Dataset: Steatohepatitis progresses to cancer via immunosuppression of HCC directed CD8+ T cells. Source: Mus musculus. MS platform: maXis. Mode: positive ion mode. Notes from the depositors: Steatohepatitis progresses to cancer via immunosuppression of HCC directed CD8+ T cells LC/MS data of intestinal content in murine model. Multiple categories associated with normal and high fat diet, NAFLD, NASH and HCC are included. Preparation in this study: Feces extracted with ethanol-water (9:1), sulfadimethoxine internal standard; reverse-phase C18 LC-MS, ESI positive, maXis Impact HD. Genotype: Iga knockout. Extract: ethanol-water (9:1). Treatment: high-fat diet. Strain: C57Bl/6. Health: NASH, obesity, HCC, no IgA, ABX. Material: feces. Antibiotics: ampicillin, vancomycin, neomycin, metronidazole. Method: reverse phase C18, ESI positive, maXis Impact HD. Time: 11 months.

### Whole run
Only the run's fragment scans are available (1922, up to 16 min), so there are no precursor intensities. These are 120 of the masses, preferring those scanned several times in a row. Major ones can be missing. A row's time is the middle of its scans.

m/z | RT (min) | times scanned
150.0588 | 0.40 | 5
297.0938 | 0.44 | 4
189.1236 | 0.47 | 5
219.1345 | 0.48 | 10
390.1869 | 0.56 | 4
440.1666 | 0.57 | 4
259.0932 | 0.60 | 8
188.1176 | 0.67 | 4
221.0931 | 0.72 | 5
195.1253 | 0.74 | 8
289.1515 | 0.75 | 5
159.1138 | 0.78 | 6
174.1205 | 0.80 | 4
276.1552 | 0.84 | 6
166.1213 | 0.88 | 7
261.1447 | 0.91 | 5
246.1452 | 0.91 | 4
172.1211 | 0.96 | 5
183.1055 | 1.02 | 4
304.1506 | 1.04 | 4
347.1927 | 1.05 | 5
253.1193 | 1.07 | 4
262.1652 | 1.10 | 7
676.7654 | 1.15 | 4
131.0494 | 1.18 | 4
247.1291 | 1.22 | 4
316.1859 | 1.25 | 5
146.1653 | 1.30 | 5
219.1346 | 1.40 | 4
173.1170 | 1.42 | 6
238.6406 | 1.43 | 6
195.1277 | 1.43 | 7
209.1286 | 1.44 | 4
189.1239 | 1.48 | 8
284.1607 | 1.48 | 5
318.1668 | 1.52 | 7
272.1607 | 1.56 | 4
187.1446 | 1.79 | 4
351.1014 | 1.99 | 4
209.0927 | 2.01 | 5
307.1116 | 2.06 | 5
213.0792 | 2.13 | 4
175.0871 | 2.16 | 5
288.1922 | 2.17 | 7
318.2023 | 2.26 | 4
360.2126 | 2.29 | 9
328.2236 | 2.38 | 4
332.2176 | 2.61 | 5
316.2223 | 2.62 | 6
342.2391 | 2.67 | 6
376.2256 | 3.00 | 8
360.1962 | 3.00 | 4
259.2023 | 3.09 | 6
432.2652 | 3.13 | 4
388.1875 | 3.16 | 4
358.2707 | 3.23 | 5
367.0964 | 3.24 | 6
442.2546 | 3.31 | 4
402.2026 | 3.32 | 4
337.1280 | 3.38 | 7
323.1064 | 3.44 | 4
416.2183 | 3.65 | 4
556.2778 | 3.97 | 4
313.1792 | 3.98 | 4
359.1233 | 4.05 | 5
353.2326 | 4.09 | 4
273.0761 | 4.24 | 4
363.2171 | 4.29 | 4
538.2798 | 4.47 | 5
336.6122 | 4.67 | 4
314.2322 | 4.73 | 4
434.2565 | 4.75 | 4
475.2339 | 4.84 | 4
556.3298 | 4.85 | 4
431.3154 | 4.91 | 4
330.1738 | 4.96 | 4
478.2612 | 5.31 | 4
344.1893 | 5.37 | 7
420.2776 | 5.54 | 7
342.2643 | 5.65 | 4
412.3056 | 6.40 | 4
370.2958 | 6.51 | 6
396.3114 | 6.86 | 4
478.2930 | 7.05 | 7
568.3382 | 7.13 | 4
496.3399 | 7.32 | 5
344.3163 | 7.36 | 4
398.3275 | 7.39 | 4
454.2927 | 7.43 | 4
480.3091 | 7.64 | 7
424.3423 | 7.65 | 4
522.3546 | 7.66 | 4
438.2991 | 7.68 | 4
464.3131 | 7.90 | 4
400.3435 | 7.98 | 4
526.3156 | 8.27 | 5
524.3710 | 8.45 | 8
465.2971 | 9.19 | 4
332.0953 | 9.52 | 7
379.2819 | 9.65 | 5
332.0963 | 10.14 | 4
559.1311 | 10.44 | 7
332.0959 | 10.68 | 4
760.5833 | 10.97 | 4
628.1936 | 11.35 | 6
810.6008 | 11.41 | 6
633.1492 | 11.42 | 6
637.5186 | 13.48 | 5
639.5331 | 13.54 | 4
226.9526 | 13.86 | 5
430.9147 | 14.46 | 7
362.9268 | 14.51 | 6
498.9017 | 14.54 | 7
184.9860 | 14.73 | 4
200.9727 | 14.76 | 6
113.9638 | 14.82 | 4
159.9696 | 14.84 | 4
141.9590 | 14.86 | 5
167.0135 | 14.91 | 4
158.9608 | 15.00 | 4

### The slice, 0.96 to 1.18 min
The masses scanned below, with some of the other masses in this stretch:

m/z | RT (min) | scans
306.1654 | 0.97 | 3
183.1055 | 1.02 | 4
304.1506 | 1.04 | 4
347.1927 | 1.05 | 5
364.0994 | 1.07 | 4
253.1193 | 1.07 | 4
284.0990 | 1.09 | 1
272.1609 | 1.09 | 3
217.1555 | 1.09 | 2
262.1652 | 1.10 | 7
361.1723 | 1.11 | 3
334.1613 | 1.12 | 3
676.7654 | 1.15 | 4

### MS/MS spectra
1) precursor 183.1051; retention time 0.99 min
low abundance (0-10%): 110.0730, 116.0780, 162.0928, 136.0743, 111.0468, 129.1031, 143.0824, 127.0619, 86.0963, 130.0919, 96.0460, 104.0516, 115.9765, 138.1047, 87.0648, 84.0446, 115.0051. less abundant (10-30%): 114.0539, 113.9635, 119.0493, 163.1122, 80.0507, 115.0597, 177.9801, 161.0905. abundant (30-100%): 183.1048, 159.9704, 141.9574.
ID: Unassigned.

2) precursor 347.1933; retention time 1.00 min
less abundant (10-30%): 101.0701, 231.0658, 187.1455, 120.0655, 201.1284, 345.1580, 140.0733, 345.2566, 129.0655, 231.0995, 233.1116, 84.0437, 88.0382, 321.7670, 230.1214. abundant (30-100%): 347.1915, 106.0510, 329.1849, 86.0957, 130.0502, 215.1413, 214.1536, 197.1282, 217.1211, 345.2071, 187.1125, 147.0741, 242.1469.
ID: Tentative composition C14H27N4O6+. This scan alone may not settle the call. (p = 0.67).
Fragment ions:
  84.0437 C4H6NO+
  86.0957 C5H12N+
  88.0382 C3H6NO2+
  101.0701 C4H9N2O+
  106.0510 C3H8NO3+
  120.0655 C4H10NO3+
  129.0655 C5H9N2O2+
  130.0502 C5H8NO3+
  187.1455 C9H19N2O2+
  197.1282 C10H17N2O2+
  214.1536 C10H20N3O2+
  233.1116 C9H17N2O5+
  329.1849 C14H25N4O5+
  347.1915 C14H27N4O6+ precursor

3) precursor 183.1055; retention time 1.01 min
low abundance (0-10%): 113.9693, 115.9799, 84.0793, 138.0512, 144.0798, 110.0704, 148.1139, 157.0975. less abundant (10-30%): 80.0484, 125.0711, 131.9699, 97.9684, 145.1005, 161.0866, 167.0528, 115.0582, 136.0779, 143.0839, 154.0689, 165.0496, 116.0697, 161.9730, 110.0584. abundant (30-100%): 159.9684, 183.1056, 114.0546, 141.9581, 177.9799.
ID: Unassigned.

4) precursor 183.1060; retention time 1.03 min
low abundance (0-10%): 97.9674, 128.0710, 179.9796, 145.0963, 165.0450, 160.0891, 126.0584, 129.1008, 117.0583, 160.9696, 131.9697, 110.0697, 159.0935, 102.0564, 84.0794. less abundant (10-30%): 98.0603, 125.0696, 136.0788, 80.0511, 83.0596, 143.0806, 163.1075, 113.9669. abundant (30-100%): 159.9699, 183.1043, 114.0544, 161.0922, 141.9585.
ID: Unknown.

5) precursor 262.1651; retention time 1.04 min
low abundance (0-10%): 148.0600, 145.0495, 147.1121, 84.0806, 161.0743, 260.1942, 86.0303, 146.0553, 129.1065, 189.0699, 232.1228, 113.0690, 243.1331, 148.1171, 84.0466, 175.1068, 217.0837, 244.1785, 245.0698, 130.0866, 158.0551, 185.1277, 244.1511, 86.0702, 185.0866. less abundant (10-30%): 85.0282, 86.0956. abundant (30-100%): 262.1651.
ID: C12H24NO5+; most likely C12H23NO5 as [M+H]+. No structure assigned. This scan alone may not settle the call. (p = 0.77).
Fragment ions:
  84.0806 C5H10N+
  85.0282 C4H5O2+
  86.0956 C5H12N+
  130.0866 C6H12NO2+
  145.0495 C6H9O4+
  148.0600 C5H10NO4+
  262.1651 C12H24NO5+ precursor

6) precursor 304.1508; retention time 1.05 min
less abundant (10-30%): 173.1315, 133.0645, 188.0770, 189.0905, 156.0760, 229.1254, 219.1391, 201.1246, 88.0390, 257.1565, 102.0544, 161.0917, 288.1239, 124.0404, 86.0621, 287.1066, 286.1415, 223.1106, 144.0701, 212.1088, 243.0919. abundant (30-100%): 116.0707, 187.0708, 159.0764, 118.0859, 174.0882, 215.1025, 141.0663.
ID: C12H22N3O6+; most likely C12H21N3O6 as [M+H]+. No structure assigned. (p = 0.93).
Fragment ions:
  88.0390 C3H6NO2+
  102.0544 C4H8NO2+
  116.0707 C5H10NO2+
  118.0859 C5H12NO2+
  124.0404 C6H6NO2+
  133.0645 C9H9O+
  141.0663 C6H9N2O2+
  156.0760 C6H10N3O2+
  159.0764 C6H11N2O3+
  161.0917 C6H13N2O3+
  174.0882 C6H12N3O3+
  187.0708 C7H11N2O4+
  201.1246 C9H17N2O3+
  215.1025 C9H15N2O4+
  286.1415 C12H20N3O5+

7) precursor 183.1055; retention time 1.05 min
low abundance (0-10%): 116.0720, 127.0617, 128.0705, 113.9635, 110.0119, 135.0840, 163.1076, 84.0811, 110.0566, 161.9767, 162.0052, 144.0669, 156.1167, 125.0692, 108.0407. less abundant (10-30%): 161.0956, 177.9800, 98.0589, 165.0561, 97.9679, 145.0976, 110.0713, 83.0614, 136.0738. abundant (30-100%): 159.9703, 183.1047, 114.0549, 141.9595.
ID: No confident match or formula.

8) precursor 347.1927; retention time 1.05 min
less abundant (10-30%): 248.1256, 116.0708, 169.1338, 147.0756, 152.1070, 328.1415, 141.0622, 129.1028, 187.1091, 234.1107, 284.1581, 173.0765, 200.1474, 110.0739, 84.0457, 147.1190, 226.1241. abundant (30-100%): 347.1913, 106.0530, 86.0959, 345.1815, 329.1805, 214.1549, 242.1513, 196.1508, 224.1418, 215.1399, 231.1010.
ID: Tentative composition C14H27N4O6+. This scan alone may not settle the call. (p = 0.70).
Fragment ions:
  84.0457 C4H6NO+
  86.0959 C5H12N+
  116.0708 C5H10NO2+
  129.1028 C6H13N2O+
  147.0756 C5H11N2O3+
  152.1070 C9H14NO+
  169.1338 C9H17N2O+
  187.1091 C8H15N2O3+
  214.1549 C10H20N3O2+
  215.1399 C10H19N2O3+
  242.1513 C11H20N3O3+
  248.1256 C9H18N3O5+
  284.1581 C13H22N3O4+
  329.1805 C14H25N4O5+
  347.1913 C14H27N4O6+ precursor

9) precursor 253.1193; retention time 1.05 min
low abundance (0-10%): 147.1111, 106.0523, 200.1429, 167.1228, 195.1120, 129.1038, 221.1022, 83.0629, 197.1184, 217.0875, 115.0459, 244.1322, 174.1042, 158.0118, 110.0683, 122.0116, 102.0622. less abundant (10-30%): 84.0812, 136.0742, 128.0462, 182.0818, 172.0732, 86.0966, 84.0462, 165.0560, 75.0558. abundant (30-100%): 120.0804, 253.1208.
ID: C12H17N2O4+; most likely C12H16N2O4 as [M+H]+. No structure assigned. This scan alone may not settle the call. (p = 0.76).
Candidates for C12H16N2O4 [M+H]+, with the chance of each:
  CC(N)C(=O)NC(Cc1ccc(O)cc1)C(=O)O 0.09
  H-Phe-Ser-OH, NC(Cc1ccccc1)C(=O)NC(CO)C(=O)O 0.06
  something else 0.85
Fragment ions:
  75.0558 C2H7N2O+
  84.0812 C5H10N+
  86.0966 C5H12N+
  120.0804 C8H10N+
  129.1038 C6H13N2O+
  136.0742 C8H10NO+
  165.0560 C9H9O3+
  182.0818 C9H12NO3+
  195.1120 C10H15N2O2+
  197.1184 C11H17O3+
  253.1208 C12H17N2O4+ precursor

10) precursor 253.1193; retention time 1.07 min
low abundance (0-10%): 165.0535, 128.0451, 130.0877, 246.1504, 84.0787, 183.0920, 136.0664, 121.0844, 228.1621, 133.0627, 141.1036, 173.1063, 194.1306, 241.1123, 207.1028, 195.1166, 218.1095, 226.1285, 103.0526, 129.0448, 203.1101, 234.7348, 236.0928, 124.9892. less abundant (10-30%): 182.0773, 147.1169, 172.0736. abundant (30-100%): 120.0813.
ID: C12H17N2O4+; most likely C12H16N2O4 as [M+H]+. No structure assigned. This scan alone may not settle the call. (p = 0.71).
Fragment ions:
  103.0526 C8H7+
  120.0813 C8H10N+
  129.0448 C8H5N2+
  130.0877 C6H12NO2+
  141.1036 C7H13N2O+
  147.1169 C11H15+
  165.0535 C9H9O3+
  173.1063 C11H13N2+
  236.0928 C12H14NO4+

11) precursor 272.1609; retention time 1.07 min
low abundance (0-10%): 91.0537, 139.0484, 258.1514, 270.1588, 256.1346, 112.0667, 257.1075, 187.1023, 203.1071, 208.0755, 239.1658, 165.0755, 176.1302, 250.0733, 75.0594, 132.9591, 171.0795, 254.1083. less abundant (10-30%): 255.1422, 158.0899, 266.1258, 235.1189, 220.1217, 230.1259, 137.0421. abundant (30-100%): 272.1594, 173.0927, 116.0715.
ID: Tentative composition C12H22N3O4+. This scan alone may not settle the call.

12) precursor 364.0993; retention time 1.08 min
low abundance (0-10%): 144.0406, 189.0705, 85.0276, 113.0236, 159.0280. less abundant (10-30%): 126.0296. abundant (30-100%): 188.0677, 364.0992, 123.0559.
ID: C12H18N3O10+; most likely C12H17N3O10 as [M+H]+. No structure assigned. (p = 0.95). Class: Organooxygen compounds.
Candidates for C12H17N3O10 [M+H]+, with the chance of each:
  O=C(O)C1OC(OCCn2c([N+](=O)[O-])cnc2CO)C(O)C(O)C1O 0.47
  O=C(O)C1OC(OCc2ncc([N+](=O)[O-])n2CCO)C(O)C(O)C1O (in silico) 0.07
  something else 0.46
Fragment ions:
  85.0276 C4H5O2+
  113.0236 C5H5O3+
  123.0559 C6H7N2O+
  126.0296 C4H4N3O2+
  144.0406 C4H6N3O3+
  159.0280 C6H7O5+
  364.0992 C12H18N3O10+ precursor

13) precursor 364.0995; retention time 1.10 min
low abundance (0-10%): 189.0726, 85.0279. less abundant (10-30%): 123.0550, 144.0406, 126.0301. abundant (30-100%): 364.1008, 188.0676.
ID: C12H18N3O10+; most likely C12H17N3O10 as [M+H]+. No structure assigned. (p = 0.95). Class: Organooxygen compounds.
Candidates for C12H17N3O10 [M+H]+, with the chance of each:
  O=C(O)C1OC(OCCn2c([N+](=O)[O-])cnc2CO)C(O)C(O)C1O 0.47
  O=C(O)C1OC(OCc2ncc([N+](=O)[O-])n2CCO)C(O)C(O)C1O (in silico) 0.07
  something else 0.46
Fragment ions:
  85.0279 C4H5O2+
  123.0550 C6H7N2O+
  126.0301 C4H4N3O2+
  144.0406 C4H6N3O3+
  188.0676 C6H10N3O4+
  364.1008 C12H18N3O10+ precursor

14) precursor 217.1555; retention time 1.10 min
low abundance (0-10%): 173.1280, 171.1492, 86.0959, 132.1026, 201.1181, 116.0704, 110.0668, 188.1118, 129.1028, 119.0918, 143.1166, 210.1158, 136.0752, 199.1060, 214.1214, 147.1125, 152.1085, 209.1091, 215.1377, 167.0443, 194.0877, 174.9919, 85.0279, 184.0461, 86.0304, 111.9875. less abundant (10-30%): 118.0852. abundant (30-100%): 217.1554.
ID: C10H21N2O3+; most likely C10H20N2O3 as [M+H]+. No structure assigned. This scan alone may not settle the call. (p = 0.90).
Fragment ions:
  85.0279 C4H5O2+
  86.0959 C5H12N+
  116.0704 C5H10NO2+
  118.0852 C5H12NO2+
  129.1028 C6H13N2O+
  132.1026 C6H14NO2+
  136.0752 C8H10NO+
  143.1166 C7H15N2O+
  147.1125 C6H15N2O2+
  152.1085 C9H14NO+
  171.1492 C9H19N2O+
  173.1280 C8H17N2O2+
  217.1554 C10H21N2O3+ precursor

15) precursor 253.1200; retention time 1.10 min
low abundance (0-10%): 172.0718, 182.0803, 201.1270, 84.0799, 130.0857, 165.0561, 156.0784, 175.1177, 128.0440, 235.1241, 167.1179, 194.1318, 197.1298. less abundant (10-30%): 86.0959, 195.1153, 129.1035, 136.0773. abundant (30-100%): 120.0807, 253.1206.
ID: Tentative composition C12H17N2O4+. This scan alone may not settle the call. (p = 0.72).
Fragment ions:
  84.0799 C5H10N+
  86.0959 C5H12N+
  120.0807 C8H10N+
  129.1035 C6H13N2O+
  130.0857 C6H12NO2+
  136.0773 C8H10NO+
  165.0561 C9H9O3+
  167.1179 C9H15N2O+
  182.0803 C9H12NO3+
  197.1298 C10H17N2O2+
  253.1206 C12H17N2O4+ precursor

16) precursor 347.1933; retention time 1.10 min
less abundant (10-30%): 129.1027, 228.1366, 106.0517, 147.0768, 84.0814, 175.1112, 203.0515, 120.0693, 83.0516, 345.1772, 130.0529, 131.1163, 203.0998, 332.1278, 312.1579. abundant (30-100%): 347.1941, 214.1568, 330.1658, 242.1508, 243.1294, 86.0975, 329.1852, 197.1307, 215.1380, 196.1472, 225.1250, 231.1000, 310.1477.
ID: Tentative composition C14H27N4O6+. This scan alone may not settle the call. (p = 0.70).
Fragment ions:
  84.0814 C5H10N+
  86.0975 C5H12N+
  129.1027 C6H13N2O+
  131.1163 C6H15N2O+
  147.0768 C5H11N2O3+
  175.1112 C12H15O+
  215.1380 C10H19N2O3+
  225.1250 C11H17N2O3+
  242.1508 C11H20N3O3+
  243.1294 C6H19N4O6+
  312.1579 C14H22N3O5+
  329.1852 C14H25N4O5+
  330.1658 C14H24N3O6+
  347.1941 C14H27N4O6+ precursor

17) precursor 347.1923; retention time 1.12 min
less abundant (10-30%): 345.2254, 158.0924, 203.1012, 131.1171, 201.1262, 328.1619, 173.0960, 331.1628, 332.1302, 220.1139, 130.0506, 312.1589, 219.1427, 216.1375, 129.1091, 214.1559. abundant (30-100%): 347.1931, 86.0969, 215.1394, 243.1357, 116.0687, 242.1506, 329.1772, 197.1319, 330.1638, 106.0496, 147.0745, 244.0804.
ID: Tentative composition C14H27N4O6+. (p = 0.61).
Fragment ions:
  86.0969 C5H12N+
  106.0496 C3H8NO3+
  130.0506 C5H8NO3+
  131.1171 C6H15N2O+
  158.0924 C6H12N3O2+
  173.0960 C12H13O+
  203.1012 C8H15N2O4+
  214.1559 C10H20N3O2+
  215.1394 C10H19N2O3+
  219.1427 C8H19N4O3+
  242.1506 C11H20N3O3+
  243.1357 C11H19N2O4+
  244.0804 C10H14NO6+
  330.1638 C14H24N3O6+
  331.1628 C13H23N4O6+
  347.1931 C14H27N4O6+ precursor

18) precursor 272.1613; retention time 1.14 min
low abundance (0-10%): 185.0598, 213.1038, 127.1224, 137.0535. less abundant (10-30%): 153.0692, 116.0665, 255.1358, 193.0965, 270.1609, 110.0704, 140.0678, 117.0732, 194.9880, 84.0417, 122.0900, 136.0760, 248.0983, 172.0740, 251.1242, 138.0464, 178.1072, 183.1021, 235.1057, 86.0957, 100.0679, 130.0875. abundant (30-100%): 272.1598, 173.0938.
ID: C12H22N3O4+; most likely C12H21N3O4 as [M+H]+. No structure assigned. This scan alone may not settle the call. (p = 0.73).
Fragment ions:
  86.0957 C5H12N+
  110.0704 C5H8N3+
  127.1224 C7H15N2+
  130.0875 C6H12NO2+
  136.0760 C8H10NO+
  172.0740 C11H10NO+
  178.1072 C7H16NO4+
  183.1021 C10H15O3+
  193.0965 C10H13N2O2+
  255.1358 C12H19N2O4+
  272.1598 C12H22N3O4+ precursor

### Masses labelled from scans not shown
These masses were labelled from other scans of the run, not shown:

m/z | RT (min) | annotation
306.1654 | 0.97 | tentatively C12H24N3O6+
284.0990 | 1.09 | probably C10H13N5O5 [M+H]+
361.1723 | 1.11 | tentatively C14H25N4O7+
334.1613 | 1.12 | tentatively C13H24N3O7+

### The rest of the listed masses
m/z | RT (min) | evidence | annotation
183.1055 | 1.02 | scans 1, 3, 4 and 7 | unknown
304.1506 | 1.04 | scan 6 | probably C12H21N3O6 [M+H]+
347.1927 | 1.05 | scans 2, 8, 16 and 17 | tentatively C14H27N4O6+
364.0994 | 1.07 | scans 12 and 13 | probably C12H17N3O10 [M+H]+
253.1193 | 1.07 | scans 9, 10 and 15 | probably C12H16N2O4 [M+H]+
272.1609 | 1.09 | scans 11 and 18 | probably C12H21N3O4 [M+H]+
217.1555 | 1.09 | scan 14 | probably C10H20N2O3 [M+H]+
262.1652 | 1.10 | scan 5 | probably C12H23NO5 [M+H]+
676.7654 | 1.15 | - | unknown